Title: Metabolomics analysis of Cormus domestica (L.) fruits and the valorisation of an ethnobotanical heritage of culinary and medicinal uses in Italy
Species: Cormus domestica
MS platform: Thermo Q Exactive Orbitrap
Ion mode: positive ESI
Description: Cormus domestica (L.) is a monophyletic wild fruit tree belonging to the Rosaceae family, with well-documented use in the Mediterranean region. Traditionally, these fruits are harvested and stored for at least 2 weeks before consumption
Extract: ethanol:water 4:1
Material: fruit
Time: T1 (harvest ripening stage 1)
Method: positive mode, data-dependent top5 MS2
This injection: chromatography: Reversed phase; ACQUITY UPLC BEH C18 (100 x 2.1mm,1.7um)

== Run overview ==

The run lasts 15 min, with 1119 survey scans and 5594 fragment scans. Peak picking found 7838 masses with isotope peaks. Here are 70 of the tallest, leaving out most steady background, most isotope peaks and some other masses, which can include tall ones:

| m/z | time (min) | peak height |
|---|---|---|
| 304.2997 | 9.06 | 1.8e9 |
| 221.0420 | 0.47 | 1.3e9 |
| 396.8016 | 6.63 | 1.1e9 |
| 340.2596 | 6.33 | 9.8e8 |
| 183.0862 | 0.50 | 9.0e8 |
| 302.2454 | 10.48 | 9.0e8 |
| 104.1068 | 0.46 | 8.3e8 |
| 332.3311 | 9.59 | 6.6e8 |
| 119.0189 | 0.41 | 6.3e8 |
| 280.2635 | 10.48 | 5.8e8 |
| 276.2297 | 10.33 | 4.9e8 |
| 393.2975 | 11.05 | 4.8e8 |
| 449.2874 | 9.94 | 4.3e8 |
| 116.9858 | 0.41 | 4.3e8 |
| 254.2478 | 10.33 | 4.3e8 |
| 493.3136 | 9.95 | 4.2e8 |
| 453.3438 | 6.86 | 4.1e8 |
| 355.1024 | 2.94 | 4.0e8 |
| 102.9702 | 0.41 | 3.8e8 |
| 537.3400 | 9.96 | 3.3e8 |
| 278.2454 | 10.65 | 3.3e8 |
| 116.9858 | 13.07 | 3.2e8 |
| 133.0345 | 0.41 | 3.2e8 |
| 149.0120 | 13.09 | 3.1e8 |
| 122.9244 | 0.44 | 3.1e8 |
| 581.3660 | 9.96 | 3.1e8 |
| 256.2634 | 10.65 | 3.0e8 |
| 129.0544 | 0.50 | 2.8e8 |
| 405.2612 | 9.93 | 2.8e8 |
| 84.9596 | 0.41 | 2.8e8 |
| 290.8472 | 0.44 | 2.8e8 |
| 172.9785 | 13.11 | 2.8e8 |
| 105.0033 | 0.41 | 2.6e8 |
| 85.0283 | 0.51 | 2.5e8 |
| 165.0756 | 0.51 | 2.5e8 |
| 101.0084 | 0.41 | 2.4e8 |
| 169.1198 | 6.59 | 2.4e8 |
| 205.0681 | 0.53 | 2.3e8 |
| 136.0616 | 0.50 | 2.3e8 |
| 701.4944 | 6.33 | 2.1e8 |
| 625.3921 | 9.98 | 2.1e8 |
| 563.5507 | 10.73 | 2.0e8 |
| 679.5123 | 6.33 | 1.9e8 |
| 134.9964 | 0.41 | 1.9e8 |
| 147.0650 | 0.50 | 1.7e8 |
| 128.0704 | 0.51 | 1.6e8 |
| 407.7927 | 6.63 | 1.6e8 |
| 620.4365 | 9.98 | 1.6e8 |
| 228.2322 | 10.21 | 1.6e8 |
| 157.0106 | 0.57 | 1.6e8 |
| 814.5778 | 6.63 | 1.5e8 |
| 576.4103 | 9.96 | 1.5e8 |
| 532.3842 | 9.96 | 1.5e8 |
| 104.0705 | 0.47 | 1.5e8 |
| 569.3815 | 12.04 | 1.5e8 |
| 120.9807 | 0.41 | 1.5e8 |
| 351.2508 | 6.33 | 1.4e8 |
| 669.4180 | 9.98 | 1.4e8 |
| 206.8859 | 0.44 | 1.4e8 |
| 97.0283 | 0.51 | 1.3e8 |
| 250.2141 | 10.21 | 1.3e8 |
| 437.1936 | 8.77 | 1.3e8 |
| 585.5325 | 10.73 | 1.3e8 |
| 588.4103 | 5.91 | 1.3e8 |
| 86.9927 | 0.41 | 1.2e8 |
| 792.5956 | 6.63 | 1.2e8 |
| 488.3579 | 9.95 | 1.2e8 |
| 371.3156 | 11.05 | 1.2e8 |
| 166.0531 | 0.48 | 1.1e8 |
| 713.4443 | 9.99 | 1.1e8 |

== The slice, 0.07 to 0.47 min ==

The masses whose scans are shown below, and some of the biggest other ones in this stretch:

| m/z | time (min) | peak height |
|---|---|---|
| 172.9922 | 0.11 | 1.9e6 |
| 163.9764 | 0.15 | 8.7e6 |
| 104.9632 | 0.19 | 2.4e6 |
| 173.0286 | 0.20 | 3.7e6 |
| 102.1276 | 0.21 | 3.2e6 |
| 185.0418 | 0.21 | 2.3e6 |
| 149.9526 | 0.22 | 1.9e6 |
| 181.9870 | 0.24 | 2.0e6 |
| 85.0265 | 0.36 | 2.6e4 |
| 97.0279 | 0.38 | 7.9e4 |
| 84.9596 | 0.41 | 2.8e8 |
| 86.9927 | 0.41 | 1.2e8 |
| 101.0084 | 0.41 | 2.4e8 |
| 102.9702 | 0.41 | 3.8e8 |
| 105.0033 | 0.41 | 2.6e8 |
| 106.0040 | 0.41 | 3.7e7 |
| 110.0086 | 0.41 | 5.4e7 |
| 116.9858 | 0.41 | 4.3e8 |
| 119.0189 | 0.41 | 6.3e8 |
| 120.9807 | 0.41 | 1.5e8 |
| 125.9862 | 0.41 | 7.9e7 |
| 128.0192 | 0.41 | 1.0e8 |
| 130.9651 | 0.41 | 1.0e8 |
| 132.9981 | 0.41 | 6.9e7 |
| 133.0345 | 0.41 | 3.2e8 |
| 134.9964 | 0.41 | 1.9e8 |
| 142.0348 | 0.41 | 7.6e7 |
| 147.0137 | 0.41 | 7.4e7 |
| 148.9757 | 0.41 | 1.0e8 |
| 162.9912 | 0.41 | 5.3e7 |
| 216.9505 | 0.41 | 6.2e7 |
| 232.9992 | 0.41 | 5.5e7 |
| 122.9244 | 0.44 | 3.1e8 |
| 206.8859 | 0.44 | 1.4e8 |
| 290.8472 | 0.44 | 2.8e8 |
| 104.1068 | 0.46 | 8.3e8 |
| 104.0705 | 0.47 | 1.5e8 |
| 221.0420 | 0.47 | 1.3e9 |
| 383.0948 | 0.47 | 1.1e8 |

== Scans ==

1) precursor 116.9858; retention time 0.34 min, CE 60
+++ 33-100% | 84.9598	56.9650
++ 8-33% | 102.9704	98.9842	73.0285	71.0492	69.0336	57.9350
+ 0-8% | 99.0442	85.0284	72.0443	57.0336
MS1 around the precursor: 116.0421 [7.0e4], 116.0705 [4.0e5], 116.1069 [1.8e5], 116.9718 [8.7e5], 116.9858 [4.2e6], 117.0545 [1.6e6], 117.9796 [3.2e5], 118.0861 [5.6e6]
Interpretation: Reads as inorganic or metal-containing ion. Estimated probability 0.80.

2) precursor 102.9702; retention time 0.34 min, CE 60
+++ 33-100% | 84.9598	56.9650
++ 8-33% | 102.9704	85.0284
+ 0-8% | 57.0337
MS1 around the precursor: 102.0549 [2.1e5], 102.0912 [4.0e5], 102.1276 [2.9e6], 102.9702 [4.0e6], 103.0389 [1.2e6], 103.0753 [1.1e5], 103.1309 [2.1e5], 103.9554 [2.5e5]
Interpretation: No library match. No confident formula. Neutral losses: H2O to 84.9598, CH2O2 to 56.9650.

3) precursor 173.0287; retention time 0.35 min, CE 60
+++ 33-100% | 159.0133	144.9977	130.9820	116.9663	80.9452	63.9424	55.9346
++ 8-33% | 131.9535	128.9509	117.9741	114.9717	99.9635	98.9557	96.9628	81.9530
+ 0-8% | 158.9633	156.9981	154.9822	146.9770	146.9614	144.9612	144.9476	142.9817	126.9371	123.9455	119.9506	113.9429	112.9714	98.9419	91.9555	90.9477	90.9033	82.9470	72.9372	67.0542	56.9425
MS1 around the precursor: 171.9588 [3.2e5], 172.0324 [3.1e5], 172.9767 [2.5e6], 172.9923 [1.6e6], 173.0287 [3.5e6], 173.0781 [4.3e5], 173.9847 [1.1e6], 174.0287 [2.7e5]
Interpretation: Reads as inorganic or metal-containing ion. Estimated probability 0.80. The spectrum may be mixed.

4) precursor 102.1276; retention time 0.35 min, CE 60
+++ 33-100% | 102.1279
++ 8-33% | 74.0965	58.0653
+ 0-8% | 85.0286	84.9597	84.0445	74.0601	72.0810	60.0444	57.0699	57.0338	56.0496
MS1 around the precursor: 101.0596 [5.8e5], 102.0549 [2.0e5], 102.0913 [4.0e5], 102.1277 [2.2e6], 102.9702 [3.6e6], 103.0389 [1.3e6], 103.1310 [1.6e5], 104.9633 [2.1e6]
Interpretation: Tentatively Triethylamine, CCN(CC)CC (C6H15N, [M+H]+). Estimated probability 0.62. Class: Organonitrogen compounds.
Fragment ions:
m/z 57.0699 C4H9+
m/z 58.0653 C3H8N+
m/z 72.0810 C4H10N+
m/z 74.0965 C4H12N+
m/z 102.1279 C6H16N+ (precursor)
Candidates for C6H15N [M+H]+, with the chance of each:
62% Triethylamine, CCN(CC)CC
38% not listed

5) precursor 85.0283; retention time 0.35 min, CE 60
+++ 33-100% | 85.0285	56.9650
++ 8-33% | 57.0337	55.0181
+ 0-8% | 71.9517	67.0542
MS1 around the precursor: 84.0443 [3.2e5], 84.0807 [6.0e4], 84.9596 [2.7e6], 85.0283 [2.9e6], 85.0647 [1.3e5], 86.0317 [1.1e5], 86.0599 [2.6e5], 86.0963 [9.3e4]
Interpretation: Ion C4H5O2+, likely [M+H]+ of C4H4O2; structure open.

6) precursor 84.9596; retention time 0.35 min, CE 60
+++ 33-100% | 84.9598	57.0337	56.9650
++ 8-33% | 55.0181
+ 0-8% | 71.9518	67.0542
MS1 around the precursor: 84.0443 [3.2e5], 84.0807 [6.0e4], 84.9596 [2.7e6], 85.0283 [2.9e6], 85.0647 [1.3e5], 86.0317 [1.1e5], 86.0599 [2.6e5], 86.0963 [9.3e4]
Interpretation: Reads as inorganic or metal-containing ion. Estimated probability 0.80. The spectrum may be mixed.

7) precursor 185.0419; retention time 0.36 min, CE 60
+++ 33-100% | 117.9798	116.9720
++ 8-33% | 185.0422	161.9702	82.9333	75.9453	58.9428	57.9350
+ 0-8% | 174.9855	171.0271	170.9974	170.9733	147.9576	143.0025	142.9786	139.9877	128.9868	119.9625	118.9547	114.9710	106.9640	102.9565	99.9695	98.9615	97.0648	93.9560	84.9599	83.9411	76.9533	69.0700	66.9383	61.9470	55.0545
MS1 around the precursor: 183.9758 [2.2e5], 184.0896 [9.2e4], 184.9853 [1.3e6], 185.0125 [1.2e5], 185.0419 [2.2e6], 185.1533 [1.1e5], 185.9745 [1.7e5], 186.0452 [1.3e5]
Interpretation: Tentative composition C6H10NaO5+. Another ion of the same compound would help confirm this. Much of the strong signal is not assigned to this ion.

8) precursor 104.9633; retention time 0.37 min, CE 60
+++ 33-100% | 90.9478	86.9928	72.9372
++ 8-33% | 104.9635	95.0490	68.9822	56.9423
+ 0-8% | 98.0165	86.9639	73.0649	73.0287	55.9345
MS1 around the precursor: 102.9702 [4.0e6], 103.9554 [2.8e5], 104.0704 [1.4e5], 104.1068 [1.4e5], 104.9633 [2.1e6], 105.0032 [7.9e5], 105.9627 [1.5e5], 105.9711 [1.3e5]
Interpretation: Reads as inorganic or metal-containing ion. Estimated probability 0.80.

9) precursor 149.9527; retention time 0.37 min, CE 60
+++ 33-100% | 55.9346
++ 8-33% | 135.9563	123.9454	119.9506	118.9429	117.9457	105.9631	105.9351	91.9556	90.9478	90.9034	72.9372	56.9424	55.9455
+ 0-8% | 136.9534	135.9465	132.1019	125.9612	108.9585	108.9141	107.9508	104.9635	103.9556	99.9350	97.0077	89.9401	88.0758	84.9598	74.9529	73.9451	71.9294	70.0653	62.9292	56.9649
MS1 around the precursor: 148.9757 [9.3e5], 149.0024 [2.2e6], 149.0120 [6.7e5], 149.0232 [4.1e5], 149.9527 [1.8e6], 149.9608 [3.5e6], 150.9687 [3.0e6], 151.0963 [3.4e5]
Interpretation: Reads as inorganic or metal-containing ion. Estimated probability 0.80. The spectrum may be mixed.

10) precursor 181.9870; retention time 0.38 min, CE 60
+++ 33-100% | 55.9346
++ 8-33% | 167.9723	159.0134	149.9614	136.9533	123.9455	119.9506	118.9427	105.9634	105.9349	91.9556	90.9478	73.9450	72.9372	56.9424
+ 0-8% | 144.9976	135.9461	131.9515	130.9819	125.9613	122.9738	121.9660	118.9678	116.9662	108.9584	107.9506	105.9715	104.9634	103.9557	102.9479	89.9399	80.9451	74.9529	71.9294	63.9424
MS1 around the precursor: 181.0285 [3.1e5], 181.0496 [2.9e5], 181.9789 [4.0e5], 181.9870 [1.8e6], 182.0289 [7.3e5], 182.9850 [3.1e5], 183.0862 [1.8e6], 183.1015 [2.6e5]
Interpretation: Reads as inorganic or metal-containing ion. Estimated probability 0.80.

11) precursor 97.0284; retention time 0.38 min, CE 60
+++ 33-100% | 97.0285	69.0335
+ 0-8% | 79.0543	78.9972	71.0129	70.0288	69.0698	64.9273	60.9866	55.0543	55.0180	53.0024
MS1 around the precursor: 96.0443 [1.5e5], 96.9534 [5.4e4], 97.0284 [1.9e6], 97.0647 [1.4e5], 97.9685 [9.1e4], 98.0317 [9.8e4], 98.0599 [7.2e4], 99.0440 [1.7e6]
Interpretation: Ion C5H5O2+, likely [M+H]+ of C5H4O2; structure open. Estimated probability 0.87.
Fragment ions:
m/z 53.0024 C3HO+
m/z 69.0335 C4H5O+
m/z 71.0129 C3H3O2+
m/z 97.0285 C5H5O2+ (precursor)
Candidates for C5H4O2 [M+H]+, with the chance of each:
23% 4-Pyrone, O=c1ccocc1
5% 2,5-dioxabicyclo[4.1.0]hepta-1(6),3-diene, C1=COC2=C(C2)O1
72% not listed

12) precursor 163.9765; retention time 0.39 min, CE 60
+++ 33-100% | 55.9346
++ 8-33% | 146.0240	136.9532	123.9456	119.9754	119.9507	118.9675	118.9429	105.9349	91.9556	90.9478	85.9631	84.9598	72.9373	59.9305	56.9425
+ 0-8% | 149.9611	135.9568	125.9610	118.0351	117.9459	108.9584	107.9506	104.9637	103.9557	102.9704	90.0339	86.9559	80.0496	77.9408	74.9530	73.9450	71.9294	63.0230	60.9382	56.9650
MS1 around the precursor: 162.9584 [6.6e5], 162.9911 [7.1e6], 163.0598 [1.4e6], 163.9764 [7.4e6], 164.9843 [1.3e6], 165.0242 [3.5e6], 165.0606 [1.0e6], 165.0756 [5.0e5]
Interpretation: Reads as inorganic or metal-containing ion. Estimated probability 0.80.

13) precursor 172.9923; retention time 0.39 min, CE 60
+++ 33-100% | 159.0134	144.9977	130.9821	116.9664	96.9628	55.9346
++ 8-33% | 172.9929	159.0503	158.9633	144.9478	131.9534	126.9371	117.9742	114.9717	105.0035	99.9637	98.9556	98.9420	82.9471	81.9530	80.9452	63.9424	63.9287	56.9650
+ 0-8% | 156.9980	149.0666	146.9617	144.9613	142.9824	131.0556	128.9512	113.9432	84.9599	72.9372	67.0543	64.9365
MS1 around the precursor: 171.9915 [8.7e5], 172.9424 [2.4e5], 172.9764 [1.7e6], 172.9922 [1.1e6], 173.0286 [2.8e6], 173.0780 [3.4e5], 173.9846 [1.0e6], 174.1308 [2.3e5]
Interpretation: Reads as inorganic or metal-containing ion. Estimated probability 0.80. The spectrum may be mixed.

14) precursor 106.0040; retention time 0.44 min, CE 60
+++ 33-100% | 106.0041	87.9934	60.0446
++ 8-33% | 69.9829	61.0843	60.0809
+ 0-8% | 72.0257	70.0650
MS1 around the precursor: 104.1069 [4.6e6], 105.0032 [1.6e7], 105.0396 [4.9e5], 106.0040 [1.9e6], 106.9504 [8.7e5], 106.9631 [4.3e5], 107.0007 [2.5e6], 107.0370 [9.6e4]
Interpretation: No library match. No confident formula. Neutral losses: H2O to 87.9934, 2 H2O to 69.9829.

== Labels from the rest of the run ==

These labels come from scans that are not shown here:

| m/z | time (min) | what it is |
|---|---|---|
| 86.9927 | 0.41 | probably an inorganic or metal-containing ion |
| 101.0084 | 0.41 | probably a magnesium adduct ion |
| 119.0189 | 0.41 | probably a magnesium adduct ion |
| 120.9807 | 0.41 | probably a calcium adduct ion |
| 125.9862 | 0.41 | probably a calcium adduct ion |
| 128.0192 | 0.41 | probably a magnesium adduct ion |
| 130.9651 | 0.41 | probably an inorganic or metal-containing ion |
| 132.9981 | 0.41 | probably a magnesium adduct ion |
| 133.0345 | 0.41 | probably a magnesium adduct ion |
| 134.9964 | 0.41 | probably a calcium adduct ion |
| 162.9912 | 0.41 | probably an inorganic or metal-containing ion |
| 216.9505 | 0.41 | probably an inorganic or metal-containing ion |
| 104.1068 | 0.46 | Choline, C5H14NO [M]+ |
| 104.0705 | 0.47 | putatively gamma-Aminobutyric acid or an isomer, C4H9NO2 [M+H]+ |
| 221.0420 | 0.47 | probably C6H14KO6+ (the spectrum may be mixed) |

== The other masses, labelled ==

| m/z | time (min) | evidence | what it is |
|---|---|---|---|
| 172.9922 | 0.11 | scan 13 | probably an inorganic or metal-containing ion |
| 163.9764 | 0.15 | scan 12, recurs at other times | probably an inorganic or metal-containing ion (perhaps background, or a peak's tail) |
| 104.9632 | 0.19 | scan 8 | probably an inorganic or metal-containing ion |
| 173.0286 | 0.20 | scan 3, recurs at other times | probably an inorganic or metal-containing ion (perhaps background, or a peak's tail) |
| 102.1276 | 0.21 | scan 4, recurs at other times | tentatively Triethylamine, C6H15N [M+H]+, usually a lab contaminant (perhaps background, or a peak's tail) |
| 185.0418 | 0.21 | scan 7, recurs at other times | tentatively C6H10NaO5+ (the spectrum may be mixed) (perhaps background, or a peak's tail) |
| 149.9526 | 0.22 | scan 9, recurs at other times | probably an inorganic or metal-containing ion (perhaps background, or a peak's tail) |
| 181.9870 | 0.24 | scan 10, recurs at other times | probably an inorganic or metal-containing ion (perhaps background, or a peak's tail) |
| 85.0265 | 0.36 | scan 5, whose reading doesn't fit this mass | not assigned |
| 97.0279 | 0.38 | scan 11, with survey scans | probably an isotope peak of 95.0308, and not the ion that its scan alone suggests |
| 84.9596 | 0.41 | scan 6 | probably an inorganic or metal-containing ion |
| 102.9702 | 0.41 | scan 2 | not assigned |
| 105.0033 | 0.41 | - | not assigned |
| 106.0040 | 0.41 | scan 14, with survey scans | probably an isotope peak of 105.0033 |
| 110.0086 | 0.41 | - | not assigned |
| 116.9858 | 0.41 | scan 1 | probably an inorganic or metal-containing ion |
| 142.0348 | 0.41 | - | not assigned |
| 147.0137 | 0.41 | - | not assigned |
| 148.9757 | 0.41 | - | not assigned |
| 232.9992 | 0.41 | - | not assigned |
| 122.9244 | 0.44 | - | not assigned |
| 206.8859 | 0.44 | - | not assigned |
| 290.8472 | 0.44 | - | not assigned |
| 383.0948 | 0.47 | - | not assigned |